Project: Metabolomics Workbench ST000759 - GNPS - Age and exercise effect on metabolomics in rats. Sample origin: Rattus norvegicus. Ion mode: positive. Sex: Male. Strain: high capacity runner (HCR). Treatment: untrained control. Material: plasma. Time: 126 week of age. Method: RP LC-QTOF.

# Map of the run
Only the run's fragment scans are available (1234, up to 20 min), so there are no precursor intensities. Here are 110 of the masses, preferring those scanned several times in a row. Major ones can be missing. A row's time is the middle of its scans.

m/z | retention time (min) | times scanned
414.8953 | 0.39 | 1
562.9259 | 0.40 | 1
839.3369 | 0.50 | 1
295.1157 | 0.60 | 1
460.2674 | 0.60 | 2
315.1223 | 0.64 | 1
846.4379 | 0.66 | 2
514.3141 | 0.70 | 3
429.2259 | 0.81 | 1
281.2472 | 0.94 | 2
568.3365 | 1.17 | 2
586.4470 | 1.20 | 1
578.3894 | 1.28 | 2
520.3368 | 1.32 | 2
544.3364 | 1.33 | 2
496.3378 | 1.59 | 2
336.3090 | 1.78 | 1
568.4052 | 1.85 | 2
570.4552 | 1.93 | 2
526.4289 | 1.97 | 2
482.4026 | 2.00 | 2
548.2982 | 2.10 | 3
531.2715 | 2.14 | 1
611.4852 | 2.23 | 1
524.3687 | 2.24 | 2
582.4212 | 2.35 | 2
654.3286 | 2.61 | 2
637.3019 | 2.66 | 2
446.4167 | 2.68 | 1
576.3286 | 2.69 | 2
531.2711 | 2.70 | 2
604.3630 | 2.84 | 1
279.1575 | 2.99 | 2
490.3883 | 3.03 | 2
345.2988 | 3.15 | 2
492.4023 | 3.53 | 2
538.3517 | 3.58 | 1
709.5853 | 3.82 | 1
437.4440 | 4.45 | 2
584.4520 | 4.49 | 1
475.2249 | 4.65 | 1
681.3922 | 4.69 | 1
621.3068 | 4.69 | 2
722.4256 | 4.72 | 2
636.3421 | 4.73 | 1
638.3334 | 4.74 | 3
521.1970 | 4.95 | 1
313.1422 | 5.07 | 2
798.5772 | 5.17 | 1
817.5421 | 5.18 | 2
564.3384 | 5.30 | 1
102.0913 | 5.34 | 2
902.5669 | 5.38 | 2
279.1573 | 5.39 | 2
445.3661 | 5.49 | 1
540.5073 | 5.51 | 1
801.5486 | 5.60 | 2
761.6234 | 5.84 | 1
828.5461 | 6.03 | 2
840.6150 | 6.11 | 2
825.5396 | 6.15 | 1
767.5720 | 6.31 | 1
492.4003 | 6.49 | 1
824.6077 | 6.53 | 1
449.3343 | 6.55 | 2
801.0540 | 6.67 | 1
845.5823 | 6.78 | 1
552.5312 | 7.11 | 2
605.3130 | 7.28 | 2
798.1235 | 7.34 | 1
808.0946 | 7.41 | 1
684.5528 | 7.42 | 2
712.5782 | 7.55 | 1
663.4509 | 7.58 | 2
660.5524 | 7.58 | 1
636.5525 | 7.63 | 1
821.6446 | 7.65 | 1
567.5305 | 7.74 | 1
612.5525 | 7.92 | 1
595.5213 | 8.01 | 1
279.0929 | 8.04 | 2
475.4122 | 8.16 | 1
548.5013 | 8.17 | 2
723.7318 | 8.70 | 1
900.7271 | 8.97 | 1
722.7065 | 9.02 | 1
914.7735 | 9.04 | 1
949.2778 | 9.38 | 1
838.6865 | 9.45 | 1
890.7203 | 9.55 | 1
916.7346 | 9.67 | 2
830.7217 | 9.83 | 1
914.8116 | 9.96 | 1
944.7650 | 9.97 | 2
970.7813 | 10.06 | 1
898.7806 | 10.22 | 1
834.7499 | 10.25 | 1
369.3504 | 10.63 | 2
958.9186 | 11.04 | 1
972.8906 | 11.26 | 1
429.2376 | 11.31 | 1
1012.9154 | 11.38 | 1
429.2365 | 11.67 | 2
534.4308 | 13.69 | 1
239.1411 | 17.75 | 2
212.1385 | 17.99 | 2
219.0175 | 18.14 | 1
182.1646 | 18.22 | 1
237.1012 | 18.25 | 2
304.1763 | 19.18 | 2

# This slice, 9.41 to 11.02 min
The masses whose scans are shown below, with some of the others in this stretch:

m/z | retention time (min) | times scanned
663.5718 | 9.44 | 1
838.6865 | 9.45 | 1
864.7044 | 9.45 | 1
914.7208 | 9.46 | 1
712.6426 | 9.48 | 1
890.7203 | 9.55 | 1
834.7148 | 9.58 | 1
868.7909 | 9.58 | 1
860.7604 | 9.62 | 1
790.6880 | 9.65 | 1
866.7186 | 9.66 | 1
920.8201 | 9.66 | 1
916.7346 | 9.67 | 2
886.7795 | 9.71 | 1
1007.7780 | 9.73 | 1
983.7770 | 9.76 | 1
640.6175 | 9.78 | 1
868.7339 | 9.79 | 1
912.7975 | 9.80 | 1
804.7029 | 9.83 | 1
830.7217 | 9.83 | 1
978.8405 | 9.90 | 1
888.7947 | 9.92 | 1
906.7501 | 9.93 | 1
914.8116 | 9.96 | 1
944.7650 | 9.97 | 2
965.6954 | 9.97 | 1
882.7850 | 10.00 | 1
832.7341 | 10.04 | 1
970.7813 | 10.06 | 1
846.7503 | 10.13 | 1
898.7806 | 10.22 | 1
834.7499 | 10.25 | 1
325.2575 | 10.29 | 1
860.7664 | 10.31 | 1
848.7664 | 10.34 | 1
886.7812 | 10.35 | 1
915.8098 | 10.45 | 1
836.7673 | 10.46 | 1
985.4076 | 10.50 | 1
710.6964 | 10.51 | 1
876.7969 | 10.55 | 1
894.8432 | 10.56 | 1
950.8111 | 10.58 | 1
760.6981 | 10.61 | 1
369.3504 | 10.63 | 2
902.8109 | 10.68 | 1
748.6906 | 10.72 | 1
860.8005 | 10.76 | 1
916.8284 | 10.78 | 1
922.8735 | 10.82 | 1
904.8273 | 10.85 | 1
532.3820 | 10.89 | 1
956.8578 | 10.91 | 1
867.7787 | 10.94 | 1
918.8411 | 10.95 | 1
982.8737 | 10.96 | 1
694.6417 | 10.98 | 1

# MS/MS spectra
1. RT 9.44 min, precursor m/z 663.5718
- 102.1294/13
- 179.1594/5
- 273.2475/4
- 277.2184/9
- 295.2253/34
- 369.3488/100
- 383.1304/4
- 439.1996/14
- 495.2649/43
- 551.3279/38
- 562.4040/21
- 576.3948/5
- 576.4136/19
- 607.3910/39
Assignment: Best ion formula, uncertain: C45H75O3+. This spectrum alone may not be enough to confirm it.

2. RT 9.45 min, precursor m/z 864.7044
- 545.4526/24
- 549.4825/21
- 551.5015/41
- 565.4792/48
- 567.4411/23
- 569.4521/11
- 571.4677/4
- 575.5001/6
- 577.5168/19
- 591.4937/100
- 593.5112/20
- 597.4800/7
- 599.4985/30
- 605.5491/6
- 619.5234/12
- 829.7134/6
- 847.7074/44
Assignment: Composition C55H94NO6+; not identified further. This scan alone may not settle the call.

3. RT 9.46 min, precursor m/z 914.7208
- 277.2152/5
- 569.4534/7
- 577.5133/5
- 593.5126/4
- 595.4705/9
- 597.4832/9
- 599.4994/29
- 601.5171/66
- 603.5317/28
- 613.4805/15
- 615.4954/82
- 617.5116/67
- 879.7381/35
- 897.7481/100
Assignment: Best ion formula, uncertain: C59H96NO6+. This scan alone may not settle the call.

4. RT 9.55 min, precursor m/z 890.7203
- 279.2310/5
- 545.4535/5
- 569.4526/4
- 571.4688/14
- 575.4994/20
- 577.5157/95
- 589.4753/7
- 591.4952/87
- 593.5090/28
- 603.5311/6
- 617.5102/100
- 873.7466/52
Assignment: Composition C57H96NO6+; not identified further. This scan alone may not settle the call.

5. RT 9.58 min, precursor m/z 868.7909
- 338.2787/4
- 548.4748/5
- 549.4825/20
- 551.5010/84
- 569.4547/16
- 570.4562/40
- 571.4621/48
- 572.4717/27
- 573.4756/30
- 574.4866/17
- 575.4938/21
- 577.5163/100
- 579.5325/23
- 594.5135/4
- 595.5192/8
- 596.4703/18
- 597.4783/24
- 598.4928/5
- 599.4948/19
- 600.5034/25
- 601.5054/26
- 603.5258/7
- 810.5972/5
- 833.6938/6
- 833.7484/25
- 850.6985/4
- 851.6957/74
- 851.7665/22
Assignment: Best ion formula, uncertain: C53H106NO7+.

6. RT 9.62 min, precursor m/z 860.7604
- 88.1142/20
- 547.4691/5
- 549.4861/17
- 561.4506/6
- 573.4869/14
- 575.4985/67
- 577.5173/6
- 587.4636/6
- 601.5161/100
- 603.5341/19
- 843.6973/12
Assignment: Composition C54H102NO6+; not identified further. This scan alone may not settle the call.

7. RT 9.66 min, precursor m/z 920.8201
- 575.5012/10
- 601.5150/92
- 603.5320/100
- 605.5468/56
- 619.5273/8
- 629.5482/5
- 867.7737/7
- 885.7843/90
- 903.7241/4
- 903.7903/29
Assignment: Best ion formula, uncertain: C57H110NO7+. This scan alone may not settle the call.

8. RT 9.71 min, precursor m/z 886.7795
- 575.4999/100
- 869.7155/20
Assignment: Composition C56H104NO6+; not identified further. This scan alone may not settle the call.

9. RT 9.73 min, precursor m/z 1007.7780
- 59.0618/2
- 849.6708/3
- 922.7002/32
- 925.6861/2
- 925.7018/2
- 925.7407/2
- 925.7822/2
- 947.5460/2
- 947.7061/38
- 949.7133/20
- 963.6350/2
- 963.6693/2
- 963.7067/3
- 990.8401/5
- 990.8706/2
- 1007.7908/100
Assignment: Best ion formula, uncertain: C65H103N2O6+. This ion alone may not settle the call. Estimated probability 0.77.
Peak assignments:
- 849.6708 C53H89N2O6+
- 925.7018 C59H93N2O6+ (C6H10 lost)
- 925.7822 C61H101N2O4+ (C4H2O2 lost)
- 947.7061 C62H93NO6+•
- 949.7133 C62H95NO6+•
- 1007.7908 precursor

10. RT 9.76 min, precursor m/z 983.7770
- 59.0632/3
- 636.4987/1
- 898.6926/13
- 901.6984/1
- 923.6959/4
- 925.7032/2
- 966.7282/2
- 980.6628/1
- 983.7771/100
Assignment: Best ion formula, uncertain: C63H103N2O6+. This ion alone may not settle the call. Estimated probability 0.75.
Peak assignments:
- 636.4987 C41H66NO4+
- 898.6926 C58H92NO6+ (C5H11N lost)
- 925.7032 C59H93N2O6+ (C4H10 lost)
- 983.7771 precursor

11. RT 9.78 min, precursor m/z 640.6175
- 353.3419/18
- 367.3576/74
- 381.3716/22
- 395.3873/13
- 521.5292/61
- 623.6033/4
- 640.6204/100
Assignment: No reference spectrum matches. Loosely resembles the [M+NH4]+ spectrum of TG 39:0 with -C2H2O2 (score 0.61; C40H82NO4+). Ranked ion formulas (unconfirmed): C40H82NO4+ 0.54. Under C40H82NO4+: assigned ions: 521.5292 C35H69O2+, 395.3873 C26H51O2+, 381.3716 C25H49O2+, 367.3576 C24H47O2+, 353.3419 C23H45O2+.

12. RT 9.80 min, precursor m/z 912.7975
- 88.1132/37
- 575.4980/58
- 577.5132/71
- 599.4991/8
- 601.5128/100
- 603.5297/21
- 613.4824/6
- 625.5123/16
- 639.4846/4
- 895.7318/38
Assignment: Composition C58H106NO6+; not identified further. This scan alone may not settle the call.

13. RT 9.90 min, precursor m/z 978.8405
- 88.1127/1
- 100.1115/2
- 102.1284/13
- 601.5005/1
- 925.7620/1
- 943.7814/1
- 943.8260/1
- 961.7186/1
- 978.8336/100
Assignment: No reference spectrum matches. Formula: undetermined. Fragments with one fitting formula: 102.1284 C6H16N+, 100.1115 C6H14N+, 88.1127 C5H14N+.

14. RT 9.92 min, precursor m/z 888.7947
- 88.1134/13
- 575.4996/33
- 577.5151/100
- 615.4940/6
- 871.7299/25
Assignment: Composition C56H106NO6+; not identified further. This scan alone may not settle the call.

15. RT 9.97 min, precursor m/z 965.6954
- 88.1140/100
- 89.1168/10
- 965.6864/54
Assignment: Best ion formula, uncertain: C61H98KO6+. This ion alone may not settle the call.

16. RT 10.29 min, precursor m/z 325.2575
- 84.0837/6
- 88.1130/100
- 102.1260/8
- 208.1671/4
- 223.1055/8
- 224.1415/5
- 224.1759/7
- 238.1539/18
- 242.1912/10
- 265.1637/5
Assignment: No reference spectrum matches. Ranked ion formulas (unconfirmed): C17H33N4O2+ 0.08. Fragments with one fitting formula: 88.1130 C5H14N+.

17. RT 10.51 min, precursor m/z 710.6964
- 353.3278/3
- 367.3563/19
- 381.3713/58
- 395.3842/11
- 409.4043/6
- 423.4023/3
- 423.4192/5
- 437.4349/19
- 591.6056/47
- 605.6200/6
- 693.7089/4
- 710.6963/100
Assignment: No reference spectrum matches. Ranked ion formulas (unconfirmed): C45H92NO4+ 0.58. Under C45H92NO4+: assigned ions: 591.6056 C40H79O2+, 437.4349 C29H57O2+, 423.4192 C28H55O2+, 409.4043 C27H53O2+, 381.3713 C25H49O2+, 367.3563 C24H47O2+.

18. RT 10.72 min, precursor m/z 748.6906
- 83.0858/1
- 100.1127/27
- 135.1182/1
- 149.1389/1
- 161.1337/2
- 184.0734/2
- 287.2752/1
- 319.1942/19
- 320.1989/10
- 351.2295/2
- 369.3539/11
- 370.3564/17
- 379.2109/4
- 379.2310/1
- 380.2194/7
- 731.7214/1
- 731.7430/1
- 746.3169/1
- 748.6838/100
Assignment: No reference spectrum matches. Formula: undetermined. Fragments with one fitting formula: 161.1337 C12H17+, 100.1127 C6H14N+.

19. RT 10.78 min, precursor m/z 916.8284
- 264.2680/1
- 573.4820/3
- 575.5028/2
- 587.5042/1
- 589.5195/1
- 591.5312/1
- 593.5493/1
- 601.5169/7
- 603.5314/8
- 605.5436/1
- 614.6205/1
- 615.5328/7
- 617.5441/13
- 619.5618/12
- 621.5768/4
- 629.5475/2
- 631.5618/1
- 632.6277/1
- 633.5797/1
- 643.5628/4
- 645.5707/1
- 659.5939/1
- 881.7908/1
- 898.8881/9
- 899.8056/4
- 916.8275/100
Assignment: Best ion formula, uncertain: C56H111NNaO6+. This ion alone may not settle the call. Estimated probability 0.52.
Peak assignments:
- 575.5028 C35H68NaO4+
- 587.5042 C36H68NaO4+
- 589.5195 C36H70NaO4+
- 591.5312 C36H72NaO4+
- 601.5169 C37H70NaO4+
- 603.5314 C37H72NaO4+
- 614.6205 C40H81NNaO+
- 615.5328 C38H72NaO4+
- 619.5618 C38H76NaO4+
- 621.5768 C38H78NaO4+
- 629.5475 C39H74NaO4+
- 631.5618 C39H76NaO4+
- 643.5628 C40H76NaO4+
- 659.5939 C41H80NaO4+
- 899.8056 C56H108NaO6+ (NH3 lost)
- 916.8275 precursor

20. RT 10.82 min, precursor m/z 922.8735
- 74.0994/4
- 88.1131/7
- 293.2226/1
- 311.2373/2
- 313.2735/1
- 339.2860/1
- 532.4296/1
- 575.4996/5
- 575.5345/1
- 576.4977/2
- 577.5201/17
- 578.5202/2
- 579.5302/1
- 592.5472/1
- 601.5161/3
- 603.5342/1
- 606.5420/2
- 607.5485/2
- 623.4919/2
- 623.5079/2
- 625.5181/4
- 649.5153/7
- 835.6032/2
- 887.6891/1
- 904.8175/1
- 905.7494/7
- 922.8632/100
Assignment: Composition C58H116NO6+; not identified further. This scan alone may not settle the call.

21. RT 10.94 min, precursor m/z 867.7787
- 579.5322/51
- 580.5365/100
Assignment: Best ion formula, uncertain: C55H104NaO5+. This ion alone may not settle the call.

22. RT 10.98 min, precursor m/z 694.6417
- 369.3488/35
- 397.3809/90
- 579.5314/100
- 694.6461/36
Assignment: Best ion formula, uncertain: C47H84NO2+. This scan alone may not settle the call.

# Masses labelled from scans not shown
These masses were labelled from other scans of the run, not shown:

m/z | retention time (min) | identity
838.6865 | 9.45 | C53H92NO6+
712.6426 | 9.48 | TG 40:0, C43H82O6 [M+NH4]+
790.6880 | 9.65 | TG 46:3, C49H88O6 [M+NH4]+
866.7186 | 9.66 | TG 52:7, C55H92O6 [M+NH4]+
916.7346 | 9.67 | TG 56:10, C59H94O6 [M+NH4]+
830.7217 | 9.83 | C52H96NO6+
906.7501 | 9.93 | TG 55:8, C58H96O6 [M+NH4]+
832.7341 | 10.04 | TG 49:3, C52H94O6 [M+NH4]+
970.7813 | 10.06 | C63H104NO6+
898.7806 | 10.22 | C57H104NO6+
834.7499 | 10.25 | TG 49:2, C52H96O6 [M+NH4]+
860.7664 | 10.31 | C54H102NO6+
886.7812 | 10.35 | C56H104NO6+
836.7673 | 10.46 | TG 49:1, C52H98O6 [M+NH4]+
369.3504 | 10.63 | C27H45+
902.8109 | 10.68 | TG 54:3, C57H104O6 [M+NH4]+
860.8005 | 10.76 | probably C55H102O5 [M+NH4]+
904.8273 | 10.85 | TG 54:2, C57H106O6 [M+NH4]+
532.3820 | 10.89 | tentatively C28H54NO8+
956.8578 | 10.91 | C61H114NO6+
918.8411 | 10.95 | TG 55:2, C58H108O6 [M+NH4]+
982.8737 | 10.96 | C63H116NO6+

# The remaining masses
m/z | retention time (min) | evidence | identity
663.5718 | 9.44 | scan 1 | tentatively C45H75O3+
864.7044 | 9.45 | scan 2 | probably C55H94NO6+
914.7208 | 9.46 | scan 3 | tentatively C59H96NO6+
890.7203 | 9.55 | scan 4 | probably C57H96NO6+
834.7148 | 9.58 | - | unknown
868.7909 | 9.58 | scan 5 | tentatively C53H106NO7+
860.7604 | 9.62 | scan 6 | probably C54H102NO6+
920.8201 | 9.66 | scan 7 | tentatively C57H110NO7+
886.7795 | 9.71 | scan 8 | probably C56H104NO6+
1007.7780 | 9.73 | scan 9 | tentatively C65H103N2O6+
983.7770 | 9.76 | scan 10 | tentatively C63H103N2O6+
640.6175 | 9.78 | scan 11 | unknown
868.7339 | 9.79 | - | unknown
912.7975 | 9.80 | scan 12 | probably C58H106NO6+
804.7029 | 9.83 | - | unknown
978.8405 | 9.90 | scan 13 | unknown
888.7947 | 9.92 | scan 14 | probably C56H106NO6+
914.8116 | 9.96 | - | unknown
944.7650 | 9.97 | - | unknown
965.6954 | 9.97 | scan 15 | tentatively C61H98KO6+
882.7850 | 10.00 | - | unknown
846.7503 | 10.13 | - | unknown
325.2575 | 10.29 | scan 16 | unknown
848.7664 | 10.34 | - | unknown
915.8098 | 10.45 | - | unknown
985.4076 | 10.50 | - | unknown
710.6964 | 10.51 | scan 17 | unknown
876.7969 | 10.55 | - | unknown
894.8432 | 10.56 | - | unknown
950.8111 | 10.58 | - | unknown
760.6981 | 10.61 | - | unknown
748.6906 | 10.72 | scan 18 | unknown
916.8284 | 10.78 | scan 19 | tentatively C56H111NNaO6+
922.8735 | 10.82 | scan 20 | probably C58H116NO6+
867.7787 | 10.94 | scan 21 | tentatively C55H104NaO5+
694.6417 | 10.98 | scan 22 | tentatively C47H84NO2+